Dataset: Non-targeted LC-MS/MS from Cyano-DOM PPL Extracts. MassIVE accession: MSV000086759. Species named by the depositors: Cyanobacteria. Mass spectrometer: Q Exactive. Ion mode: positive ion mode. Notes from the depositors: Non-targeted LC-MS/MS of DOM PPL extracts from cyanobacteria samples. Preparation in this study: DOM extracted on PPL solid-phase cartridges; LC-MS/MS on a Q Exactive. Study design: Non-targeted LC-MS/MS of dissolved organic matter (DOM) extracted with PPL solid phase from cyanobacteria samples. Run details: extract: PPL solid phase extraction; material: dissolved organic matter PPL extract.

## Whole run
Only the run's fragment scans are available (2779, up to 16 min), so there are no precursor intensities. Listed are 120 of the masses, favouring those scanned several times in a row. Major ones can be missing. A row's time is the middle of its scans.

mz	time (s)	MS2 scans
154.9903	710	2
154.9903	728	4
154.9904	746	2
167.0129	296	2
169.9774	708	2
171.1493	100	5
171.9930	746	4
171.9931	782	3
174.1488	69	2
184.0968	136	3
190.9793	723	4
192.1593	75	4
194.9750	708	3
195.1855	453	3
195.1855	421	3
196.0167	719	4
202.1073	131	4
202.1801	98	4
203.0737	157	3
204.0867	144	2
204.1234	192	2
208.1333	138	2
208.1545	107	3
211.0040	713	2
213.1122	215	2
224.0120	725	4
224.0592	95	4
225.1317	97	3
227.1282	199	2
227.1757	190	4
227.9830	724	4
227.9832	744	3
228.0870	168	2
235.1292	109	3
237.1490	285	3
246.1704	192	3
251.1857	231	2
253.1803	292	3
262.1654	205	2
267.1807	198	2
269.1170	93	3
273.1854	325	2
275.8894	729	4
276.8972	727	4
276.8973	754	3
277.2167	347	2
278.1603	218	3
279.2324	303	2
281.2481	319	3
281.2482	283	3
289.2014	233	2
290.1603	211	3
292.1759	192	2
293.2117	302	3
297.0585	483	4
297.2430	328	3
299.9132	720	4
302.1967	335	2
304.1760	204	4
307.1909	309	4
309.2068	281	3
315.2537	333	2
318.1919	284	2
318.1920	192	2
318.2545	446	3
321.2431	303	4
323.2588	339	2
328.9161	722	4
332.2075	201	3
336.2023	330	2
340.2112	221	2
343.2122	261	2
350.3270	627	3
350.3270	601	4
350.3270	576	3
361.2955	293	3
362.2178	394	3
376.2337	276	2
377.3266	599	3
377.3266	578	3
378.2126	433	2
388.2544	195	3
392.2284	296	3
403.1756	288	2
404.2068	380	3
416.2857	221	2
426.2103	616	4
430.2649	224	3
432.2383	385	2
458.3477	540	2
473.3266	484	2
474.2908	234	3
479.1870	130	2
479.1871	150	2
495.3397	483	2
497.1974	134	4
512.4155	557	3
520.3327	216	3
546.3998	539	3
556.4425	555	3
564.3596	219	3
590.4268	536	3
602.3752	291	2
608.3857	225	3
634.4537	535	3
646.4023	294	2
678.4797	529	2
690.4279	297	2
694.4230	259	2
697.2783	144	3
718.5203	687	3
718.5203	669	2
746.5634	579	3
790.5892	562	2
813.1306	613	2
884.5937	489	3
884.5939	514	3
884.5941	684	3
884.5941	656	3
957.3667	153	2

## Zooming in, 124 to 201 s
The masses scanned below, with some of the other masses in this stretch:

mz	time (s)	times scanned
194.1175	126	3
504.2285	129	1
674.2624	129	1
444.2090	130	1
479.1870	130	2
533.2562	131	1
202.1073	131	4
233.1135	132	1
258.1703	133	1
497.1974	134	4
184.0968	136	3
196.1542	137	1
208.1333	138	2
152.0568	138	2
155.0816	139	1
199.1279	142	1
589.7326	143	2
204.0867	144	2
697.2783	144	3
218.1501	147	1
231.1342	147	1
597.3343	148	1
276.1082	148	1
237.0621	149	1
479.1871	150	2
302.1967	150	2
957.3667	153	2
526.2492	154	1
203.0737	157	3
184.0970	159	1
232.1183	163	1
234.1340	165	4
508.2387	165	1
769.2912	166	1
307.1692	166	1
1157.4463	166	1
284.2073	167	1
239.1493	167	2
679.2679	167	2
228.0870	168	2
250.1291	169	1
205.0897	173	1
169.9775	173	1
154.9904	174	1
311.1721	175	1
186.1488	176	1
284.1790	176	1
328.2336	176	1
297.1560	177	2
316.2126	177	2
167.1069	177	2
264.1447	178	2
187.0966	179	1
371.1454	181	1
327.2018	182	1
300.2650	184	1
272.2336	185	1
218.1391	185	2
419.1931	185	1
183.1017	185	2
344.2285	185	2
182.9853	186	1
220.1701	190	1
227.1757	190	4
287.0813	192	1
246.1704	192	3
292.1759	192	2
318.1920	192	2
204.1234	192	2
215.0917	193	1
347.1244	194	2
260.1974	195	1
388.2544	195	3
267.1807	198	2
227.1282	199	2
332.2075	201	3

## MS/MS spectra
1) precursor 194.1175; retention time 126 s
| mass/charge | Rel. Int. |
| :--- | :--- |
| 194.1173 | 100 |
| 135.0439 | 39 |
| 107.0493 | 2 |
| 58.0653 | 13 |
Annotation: Fragment formulas: 135.0439 C8H7O2+, 107.0493 C7H7O+, 58.0653 C3H8N+. [M]+ of C11H16NO2; a weak lead is (4-carboxyphenyl)methyl-trimethylazanium, C[N+](C)(C)Cc1ccc(C(=O)O)cc1 or something close to it. Estimated probability 0.52.
Chance of each structure for C11H16NO2 [M]+:
(4-carboxyphenyl)methyl-trimethylazanium, C[N+](C)(C)Cc1ccc(C(=O)O)cc1 (0.35)
(3-carboxyphenyl)methyl-trimethylazanium, C[N+](C)(C)Cc1cccc(C(=O)O)c1 (0.06)
not listed (0.59)

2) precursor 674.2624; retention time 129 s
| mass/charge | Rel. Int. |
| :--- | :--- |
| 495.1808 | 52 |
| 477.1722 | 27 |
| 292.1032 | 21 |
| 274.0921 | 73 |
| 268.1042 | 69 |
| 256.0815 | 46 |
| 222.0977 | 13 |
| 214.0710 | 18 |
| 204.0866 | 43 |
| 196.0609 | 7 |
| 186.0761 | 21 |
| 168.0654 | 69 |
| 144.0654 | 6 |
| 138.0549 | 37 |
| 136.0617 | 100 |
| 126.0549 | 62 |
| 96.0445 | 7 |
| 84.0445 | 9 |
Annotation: Composition C25H44N3O18+; not identified further. A better scan would help confirm this. Estimated probability 0.98.

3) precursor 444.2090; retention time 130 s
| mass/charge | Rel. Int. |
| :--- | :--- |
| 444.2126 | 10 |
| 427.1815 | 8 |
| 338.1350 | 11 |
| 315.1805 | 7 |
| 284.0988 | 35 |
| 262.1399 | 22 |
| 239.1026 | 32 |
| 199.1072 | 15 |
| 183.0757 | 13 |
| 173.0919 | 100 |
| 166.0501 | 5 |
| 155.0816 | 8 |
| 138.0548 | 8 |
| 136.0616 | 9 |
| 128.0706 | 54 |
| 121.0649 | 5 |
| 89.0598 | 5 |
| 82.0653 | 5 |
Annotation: Candidate ion formulas, none certain: C18H30N5O8+ 0.61. The first would be C18H29N5O8 as [M+H]+. If C18H30N5O8+: fragments: 284.0988 C10H14N5O5+, 239.1026 C11H15N2O4+, 173.0919 C7H13N2O3+, 128.0706 C6H10NO2+.

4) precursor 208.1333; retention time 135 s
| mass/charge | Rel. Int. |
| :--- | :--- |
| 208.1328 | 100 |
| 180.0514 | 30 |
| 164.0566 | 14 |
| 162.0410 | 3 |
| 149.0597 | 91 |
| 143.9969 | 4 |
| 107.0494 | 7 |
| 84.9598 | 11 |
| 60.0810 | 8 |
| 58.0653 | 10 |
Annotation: Fragment formulas: 149.0597 C9H9O2+, 107.0494 C7H7O+, 60.0810 C3H10N+, 58.0653 C3H8N+. Ion formula probably C12H18NO2+. Estimated probability 0.75.

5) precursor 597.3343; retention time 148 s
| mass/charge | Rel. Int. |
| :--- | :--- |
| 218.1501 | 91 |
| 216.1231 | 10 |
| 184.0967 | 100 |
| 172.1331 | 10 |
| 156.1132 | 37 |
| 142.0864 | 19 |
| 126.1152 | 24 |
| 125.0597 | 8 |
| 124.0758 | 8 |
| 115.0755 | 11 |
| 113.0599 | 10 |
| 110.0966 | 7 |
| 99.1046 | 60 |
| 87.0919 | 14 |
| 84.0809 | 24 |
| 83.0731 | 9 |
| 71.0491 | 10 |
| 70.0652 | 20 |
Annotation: Fragments with one fitting formula: 156.1132 C7H14N3O+, 142.0864 C7H12NO2+, 87.0919 C4H11N2+, 84.0809 C5H10N+, 70.0652 C4H8N+. Commonly read as 84.0809 (lysine or pipecolate immonium), 70.0652 (proline immonium), though other structures fit.

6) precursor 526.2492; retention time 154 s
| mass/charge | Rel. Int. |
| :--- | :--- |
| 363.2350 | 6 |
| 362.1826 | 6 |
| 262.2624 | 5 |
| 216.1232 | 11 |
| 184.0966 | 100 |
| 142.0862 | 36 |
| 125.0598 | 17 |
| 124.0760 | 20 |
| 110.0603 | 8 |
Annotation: Candidate ion formulas, none certain: C26H40NO8S+ 0.10. Fragments with one fitting formula: 125.0598 C7H9O2+, 124.0760 C7H10NO+, 110.0603 C6H8NO+.

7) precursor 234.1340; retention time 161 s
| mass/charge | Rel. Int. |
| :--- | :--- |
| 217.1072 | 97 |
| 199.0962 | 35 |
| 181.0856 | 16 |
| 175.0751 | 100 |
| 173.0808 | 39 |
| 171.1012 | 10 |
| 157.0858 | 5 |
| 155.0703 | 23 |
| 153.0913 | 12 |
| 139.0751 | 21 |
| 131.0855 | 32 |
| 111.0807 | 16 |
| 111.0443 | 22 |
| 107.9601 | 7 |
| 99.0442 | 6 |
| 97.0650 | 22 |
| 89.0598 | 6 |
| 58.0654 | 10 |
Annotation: Assigned ions: 217.1072 C10H17O5+, 173.0808 C8H13O4+. Ion C10H20NO5+, likely [M+NH4]+ of C10H16O5; structure open. Estimated probability 0.98.

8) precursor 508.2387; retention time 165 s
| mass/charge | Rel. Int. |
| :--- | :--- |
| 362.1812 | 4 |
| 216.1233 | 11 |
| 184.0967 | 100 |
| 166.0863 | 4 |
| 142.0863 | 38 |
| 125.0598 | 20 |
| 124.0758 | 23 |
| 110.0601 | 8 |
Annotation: Candidate ion formulas, none certain: C22H38NO12+ 0.88. If C22H38NO12+: fragments: 216.1233 C10H18NO4+, 184.0967 C9H14NO3+, 125.0598 C7H9O2+.

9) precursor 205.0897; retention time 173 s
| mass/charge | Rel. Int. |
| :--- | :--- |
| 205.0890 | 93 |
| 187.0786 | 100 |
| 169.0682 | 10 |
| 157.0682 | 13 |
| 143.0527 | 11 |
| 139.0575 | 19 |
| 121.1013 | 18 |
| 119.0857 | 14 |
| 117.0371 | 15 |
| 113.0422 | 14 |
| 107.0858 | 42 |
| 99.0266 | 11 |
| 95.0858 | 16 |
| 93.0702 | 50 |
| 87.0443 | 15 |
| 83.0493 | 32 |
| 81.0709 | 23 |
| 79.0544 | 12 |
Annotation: Assigned product ions: 187.0786 C9H15O2S+, 139.0575 C8H11S+, 107.0858 C8H11+, 93.0702 C7H9+, 83.0493 C5H7O+, 81.0709 C6H9+. Ion C9H17O3S+, likely [M+H]+ of C9H16O3S; structure open. Estimated probability 0.82.

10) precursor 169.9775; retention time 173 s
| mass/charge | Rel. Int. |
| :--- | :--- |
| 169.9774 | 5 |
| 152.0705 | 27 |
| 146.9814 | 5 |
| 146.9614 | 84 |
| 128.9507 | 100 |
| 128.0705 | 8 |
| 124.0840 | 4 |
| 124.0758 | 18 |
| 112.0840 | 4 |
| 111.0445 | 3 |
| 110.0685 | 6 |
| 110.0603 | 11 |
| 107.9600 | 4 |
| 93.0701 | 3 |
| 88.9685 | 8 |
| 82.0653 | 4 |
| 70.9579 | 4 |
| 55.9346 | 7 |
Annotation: Probably not a sample metabolite as such: iron adduct ion, FeC4H6N2O2+. Estimated probability 0.73.

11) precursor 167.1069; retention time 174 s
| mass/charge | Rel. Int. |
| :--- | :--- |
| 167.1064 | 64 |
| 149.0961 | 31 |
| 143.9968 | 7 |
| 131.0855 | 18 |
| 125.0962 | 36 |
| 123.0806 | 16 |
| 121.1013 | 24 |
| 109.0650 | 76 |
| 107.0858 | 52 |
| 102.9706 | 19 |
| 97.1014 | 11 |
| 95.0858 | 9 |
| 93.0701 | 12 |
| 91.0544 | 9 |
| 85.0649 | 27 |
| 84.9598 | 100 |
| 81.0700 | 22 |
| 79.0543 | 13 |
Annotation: Peaks explained: 149.0961 C10H13O+, 125.0962 C8H13O+, 109.0650 C7H9O+, 107.0858 C8H11+. Ion C10H15O2+, likely [M+H]+ of C10H14O2; structure open. Estimated probability 0.83.

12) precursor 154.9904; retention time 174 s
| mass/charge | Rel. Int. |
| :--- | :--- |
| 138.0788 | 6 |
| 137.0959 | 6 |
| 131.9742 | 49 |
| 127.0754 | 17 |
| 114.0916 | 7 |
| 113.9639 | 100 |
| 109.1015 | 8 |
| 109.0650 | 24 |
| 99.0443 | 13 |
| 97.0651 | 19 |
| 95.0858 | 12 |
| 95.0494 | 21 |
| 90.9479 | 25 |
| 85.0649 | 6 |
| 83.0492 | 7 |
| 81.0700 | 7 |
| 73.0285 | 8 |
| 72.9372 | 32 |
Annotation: Probably not a sample metabolite as such: iron adduct ion, FeC4H7N2O+. Estimated probability 0.96.

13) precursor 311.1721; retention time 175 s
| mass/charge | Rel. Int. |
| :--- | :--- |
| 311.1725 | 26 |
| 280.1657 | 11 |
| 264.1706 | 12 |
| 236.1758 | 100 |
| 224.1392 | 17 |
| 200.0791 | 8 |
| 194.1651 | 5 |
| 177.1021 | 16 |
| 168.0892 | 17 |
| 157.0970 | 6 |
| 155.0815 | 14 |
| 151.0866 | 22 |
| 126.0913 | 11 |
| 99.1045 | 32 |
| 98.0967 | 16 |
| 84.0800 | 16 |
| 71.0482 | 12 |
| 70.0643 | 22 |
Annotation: Candidate ion formulas, none certain: C14H23N4O4+ 0.19. Fragments with one fitting formula: 155.0815 C7H11N2O2+, 151.0866 C8H11N2O+, 126.0913 C7H12NO+, 98.0967 C6H12N+.

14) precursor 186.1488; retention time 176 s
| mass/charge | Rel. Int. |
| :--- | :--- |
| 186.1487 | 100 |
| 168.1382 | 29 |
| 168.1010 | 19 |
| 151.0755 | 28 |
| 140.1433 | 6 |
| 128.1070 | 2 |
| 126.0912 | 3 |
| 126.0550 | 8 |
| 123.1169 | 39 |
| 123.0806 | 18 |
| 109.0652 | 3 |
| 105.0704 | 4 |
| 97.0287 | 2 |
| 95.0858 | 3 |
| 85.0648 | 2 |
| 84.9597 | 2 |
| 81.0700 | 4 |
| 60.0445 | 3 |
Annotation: Fragment formulas: 168.1382 C10H18NO+, 123.1169 C9H15+, 123.0806 C8H11O+. Ion C10H20NO2+, likely [M+H]+ of C10H19NO2; structure open. Estimated probability 0.83.

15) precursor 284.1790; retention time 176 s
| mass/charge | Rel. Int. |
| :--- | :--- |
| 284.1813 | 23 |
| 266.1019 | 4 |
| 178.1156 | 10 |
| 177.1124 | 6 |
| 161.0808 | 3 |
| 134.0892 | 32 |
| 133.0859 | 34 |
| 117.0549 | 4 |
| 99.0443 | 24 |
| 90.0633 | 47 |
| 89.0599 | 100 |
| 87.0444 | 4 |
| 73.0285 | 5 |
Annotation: Likely Hexaethylene glycol, OCCOCCOCCOCCOCCOCCO (C12H26O7, [M+H]+). Estimated probability 0.87. Class: Organooxygen compounds. What was isolated is the M+1 isotope of that ion.

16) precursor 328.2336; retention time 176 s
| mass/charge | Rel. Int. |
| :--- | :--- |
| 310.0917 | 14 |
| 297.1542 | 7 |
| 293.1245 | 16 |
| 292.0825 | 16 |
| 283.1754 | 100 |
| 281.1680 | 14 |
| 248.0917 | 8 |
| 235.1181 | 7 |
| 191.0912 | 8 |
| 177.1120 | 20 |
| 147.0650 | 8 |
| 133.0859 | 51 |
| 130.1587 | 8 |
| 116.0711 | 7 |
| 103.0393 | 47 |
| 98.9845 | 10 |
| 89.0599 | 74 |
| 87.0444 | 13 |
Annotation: Ion C14H34NO7+, likely [M+NH4]+ of C14H30O7; structure open. A better scan would help confirm this. Estimated probability 0.75.

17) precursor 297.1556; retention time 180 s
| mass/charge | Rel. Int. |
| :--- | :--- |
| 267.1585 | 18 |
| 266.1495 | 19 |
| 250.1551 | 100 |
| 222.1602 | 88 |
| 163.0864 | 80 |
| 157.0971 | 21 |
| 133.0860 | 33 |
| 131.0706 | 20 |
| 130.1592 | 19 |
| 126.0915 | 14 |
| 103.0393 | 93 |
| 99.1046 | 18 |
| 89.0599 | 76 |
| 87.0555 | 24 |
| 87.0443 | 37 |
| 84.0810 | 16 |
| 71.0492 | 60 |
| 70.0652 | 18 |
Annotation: Probably not a sample metabolite as such: magnesium adduct ion, MgC15H24NO2Na+. Estimated probability 0.54.

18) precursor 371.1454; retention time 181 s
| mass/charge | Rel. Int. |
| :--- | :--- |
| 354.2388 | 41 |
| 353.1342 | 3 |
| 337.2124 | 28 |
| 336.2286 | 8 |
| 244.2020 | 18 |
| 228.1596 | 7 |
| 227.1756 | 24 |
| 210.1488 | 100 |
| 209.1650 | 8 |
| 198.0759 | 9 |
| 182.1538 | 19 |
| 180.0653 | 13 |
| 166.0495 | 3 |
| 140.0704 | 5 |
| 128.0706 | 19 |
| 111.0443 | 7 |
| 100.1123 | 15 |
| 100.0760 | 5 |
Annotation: Ion formula probably C16H23N2O8+. A better scan would help confirm this. Estimated probability 0.88.

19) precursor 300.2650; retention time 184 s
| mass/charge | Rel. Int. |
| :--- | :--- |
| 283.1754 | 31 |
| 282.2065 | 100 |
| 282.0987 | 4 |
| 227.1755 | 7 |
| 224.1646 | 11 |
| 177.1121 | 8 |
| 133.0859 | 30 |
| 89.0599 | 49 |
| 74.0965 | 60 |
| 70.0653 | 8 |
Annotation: Fragments with one fitting formula: 89.0599 C4H9O2+, 74.0965 C4H12N+, 70.0653 C4H8N+. Commonly read as 89.0599 (polyethylene glycol unit), though other structures fit.

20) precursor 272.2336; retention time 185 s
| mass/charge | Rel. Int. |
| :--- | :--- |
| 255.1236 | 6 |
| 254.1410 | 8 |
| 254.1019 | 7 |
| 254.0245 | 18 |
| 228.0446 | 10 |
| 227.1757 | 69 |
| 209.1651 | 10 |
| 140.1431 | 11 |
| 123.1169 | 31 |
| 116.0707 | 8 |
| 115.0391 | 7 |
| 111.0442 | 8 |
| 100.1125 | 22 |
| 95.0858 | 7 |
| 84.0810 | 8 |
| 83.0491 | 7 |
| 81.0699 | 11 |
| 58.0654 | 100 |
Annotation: Ion formula probably C14H30N3O2+. This spectrum alone may not be enough to confirm it. Estimated probability 0.56.

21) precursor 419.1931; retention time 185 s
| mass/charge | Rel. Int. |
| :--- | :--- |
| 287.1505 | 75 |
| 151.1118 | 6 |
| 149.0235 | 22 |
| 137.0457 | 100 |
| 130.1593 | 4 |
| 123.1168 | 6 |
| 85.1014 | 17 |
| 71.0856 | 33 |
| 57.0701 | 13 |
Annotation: Peaks explained: 149.0235 C8H5O3+, 137.0457 C5H5N4O+, 123.1168 C9H15+, 85.1014 C6H13+, 71.0856 C5H11+, 57.0701 C4H9+. Ion C20H27N4O6+, likely [M+H]+ of C20H26N4O6; structure open. Estimated probability 0.72.

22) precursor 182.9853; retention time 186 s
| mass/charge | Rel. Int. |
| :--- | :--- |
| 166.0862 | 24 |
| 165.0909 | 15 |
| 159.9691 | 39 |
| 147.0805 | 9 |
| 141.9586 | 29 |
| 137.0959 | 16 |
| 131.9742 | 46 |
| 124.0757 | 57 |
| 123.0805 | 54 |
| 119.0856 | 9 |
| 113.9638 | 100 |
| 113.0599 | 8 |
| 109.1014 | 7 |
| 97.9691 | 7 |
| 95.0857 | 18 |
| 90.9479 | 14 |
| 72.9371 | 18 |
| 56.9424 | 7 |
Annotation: Likely inorganic or metal-containing ion. Estimated probability 0.80.

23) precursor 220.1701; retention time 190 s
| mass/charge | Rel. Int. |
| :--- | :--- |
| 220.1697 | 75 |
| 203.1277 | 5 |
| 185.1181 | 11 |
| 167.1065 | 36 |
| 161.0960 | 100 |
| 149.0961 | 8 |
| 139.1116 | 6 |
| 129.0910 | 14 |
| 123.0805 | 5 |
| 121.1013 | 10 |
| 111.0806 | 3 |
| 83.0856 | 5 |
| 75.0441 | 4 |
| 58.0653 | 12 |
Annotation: Assigned product ions: 161.0960 C11H13O+, 58.0653 C3H8N+. Ion formula probably C14H22NO+. Estimated probability 0.73.

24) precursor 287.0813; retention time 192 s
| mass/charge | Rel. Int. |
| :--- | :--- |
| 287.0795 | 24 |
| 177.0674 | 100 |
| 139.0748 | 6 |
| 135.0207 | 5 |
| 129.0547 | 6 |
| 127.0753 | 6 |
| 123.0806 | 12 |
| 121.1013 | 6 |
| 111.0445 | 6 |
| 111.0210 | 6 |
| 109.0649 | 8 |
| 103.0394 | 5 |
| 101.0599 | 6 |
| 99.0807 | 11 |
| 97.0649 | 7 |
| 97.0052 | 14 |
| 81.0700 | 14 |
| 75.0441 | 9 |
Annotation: Peaks explained: 177.0674 C7H14O3P+, 123.0806 C8H11O+, 97.0052 CH6O3P+, 81.0700 C6H9+. Ion formula probably C9H21O6P2+. Estimated probability 0.58.
Chance of each structure for C9H20O6P2 [M+H]+:
CCC1(COP(C)(=O)OC)COP(C)(=O)OC1 (0.38)
CCC1(COP(C)(=O)CO)COP(C)(=O)OC1 (0.07)
COP1(=O)OC(C)(P(=O)(OC)OC)CC1(C)C (0.06)
not listed (0.49)

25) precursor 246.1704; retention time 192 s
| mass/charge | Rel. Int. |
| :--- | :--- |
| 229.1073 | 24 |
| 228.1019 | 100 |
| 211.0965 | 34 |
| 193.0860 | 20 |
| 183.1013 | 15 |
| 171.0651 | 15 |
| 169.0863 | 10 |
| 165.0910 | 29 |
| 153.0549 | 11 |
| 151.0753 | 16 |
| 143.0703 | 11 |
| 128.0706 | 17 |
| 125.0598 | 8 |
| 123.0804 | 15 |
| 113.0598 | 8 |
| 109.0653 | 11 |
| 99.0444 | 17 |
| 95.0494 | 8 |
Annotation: Composition C12H24NO4+; not identified further. A better scan would help confirm this. Some main peaks are unassigned, so the spectrum may be mixed.

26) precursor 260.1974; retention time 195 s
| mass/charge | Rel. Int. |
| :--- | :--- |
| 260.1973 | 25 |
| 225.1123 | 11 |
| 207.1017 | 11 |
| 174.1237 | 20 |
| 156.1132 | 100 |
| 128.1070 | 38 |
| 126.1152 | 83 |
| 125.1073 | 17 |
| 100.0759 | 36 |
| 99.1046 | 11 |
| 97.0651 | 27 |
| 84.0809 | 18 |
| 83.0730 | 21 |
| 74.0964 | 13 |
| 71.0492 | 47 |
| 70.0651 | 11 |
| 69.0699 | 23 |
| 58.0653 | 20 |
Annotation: Candidate ion formulas, none certain: C12H26N3O3+ 0.41. Fragments with one fitting formula: 156.1132 C7H14N3O+, 128.1070 C7H14NO+, 100.0759 C5H10NO+, 97.0651 C6H9O+, 71.0492 C4H7O+.

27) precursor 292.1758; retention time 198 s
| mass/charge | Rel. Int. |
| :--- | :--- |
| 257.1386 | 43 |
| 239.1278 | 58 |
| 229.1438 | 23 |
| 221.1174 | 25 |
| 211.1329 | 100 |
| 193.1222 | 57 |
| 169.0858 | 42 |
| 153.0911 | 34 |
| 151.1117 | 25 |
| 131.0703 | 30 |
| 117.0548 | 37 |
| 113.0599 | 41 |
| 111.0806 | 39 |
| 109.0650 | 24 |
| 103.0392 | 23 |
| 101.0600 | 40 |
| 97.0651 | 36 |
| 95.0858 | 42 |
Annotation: Assigned product ions: 239.1278 C13H19O4+, 211.1329 C12H19O3+. Ion C13H26NO6+, likely [M+NH4]+ of C13H22O6; structure open. Estimated probability 0.84.

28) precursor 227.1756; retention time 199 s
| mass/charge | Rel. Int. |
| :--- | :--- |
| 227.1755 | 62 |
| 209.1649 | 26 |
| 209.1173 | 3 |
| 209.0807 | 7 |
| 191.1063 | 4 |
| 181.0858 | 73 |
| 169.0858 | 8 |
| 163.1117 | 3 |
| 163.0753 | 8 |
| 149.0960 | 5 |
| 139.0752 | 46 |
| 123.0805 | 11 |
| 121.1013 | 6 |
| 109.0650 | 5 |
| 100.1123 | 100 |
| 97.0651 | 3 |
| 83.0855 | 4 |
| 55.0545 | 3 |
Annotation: Fragments: 209.1649 C12H21N2O+, 139.0752 C8H11O2+, 123.0805 C8H11O+, 121.1013 C9H13+, 109.0650 C7H9O+, 100.1123 C6H14N+. Ion C12H23N2O2+, likely [M+H]+ of C12H22N2O2; structure open. Estimated probability 0.87.
Chance of each structure for C12H22N2O2 [M+H]+:
1,8-diazacyclotetradecane-2,7-dione, O=C1CCCCC(=O)NCCCCCCN1 (0.41)
not listed (0.59)

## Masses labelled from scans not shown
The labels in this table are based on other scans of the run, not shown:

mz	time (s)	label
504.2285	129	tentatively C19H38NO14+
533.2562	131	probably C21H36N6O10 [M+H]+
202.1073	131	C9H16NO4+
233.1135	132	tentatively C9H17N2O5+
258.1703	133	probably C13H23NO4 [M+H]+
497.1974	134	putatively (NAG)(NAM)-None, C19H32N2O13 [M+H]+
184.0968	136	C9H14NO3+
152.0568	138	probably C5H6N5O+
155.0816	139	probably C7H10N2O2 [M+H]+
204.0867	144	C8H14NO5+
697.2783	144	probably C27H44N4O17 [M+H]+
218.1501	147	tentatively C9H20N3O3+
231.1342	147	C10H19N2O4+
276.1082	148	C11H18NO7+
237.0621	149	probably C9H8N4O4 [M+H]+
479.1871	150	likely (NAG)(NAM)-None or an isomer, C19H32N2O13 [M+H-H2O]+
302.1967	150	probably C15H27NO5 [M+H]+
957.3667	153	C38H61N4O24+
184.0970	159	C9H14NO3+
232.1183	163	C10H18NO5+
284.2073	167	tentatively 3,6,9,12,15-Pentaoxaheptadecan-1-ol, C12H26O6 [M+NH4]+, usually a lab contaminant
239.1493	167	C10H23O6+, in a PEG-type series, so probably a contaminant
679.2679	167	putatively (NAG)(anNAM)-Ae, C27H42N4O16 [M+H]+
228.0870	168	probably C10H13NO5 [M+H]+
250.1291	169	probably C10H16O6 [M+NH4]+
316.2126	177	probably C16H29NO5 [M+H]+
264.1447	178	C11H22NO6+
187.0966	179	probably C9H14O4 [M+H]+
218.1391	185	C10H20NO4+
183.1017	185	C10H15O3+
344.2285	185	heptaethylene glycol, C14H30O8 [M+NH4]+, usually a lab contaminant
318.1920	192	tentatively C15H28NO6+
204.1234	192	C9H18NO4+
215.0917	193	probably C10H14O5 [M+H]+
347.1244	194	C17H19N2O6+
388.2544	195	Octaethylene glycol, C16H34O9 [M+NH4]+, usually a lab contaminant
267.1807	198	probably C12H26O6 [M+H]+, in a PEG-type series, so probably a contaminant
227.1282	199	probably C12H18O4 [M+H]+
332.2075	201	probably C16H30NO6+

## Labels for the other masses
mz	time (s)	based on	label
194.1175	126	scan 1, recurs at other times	tentatively (4-carboxyphenyl)methyl-trimethylazanium or an isomer, C11H16NO2 [M]+, usually a lab contaminant (perhaps background, or a peak's tail)
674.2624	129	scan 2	probably C25H44N3O18+
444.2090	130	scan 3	unknown
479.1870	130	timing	probably [M+H-H2O]+ of the molecule that gives 497.1974 (putatively (NAG)(NAM)-None)
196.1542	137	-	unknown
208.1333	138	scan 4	tentatively C12H18NO2+
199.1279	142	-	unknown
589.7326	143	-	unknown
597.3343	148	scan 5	unknown
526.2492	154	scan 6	unknown
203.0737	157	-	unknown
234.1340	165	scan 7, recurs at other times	probably C10H16O5 [M+NH4]+ (perhaps background, or a peak's tail)
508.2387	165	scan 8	unknown
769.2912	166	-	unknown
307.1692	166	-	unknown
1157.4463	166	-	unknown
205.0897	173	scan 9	probably C9H16O3S [M+H]+
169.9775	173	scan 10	probably an iron adduct ion
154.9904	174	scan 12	probably an iron adduct ion
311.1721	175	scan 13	unknown
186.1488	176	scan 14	probably C10H19NO2 [M+H]+
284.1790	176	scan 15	perhaps an isotope peak of C12H27O7+
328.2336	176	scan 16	probably C14H30O7 [M+NH4]+
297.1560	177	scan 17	probably a magnesium adduct ion
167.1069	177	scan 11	probably C10H14O2 [M+H]+
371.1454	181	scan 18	tentatively C16H23N2O8+
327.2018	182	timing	probably [M+H]+ of the molecule that gives 344.2285 (heptaethylene glycol), usually a lab contaminant
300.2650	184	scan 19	unknown
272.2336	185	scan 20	tentatively C14H30N3O2+
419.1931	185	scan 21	probably C20H26N4O6 [M+H]+
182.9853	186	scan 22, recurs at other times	probably an inorganic or metal-containing ion (perhaps background, or a peak's tail)
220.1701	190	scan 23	tentatively C14H22NO+
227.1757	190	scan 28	probably C12H22N2O2 [M+H]+
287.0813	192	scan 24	tentatively C9H21O6P2+
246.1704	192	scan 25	probably C12H24NO4+ (the spectrum may be mixed)
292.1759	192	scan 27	probably C13H22O6 [M+NH4]+
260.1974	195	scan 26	unknown

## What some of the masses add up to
- At 134 s, 2 masses probably come from one molecule, putatively (NAG)(NAM)-None (C19H32N2O13): 497.1974 [M+H]+ and 479.1870 [M+H-H2O]+.
- At 185 s, 2 masses probably come from one molecule, heptaethylene glycol (C14H30O8), usually a lab contaminant: 344.2285 [M+NH4]+ and 327.2018 [M+H]+.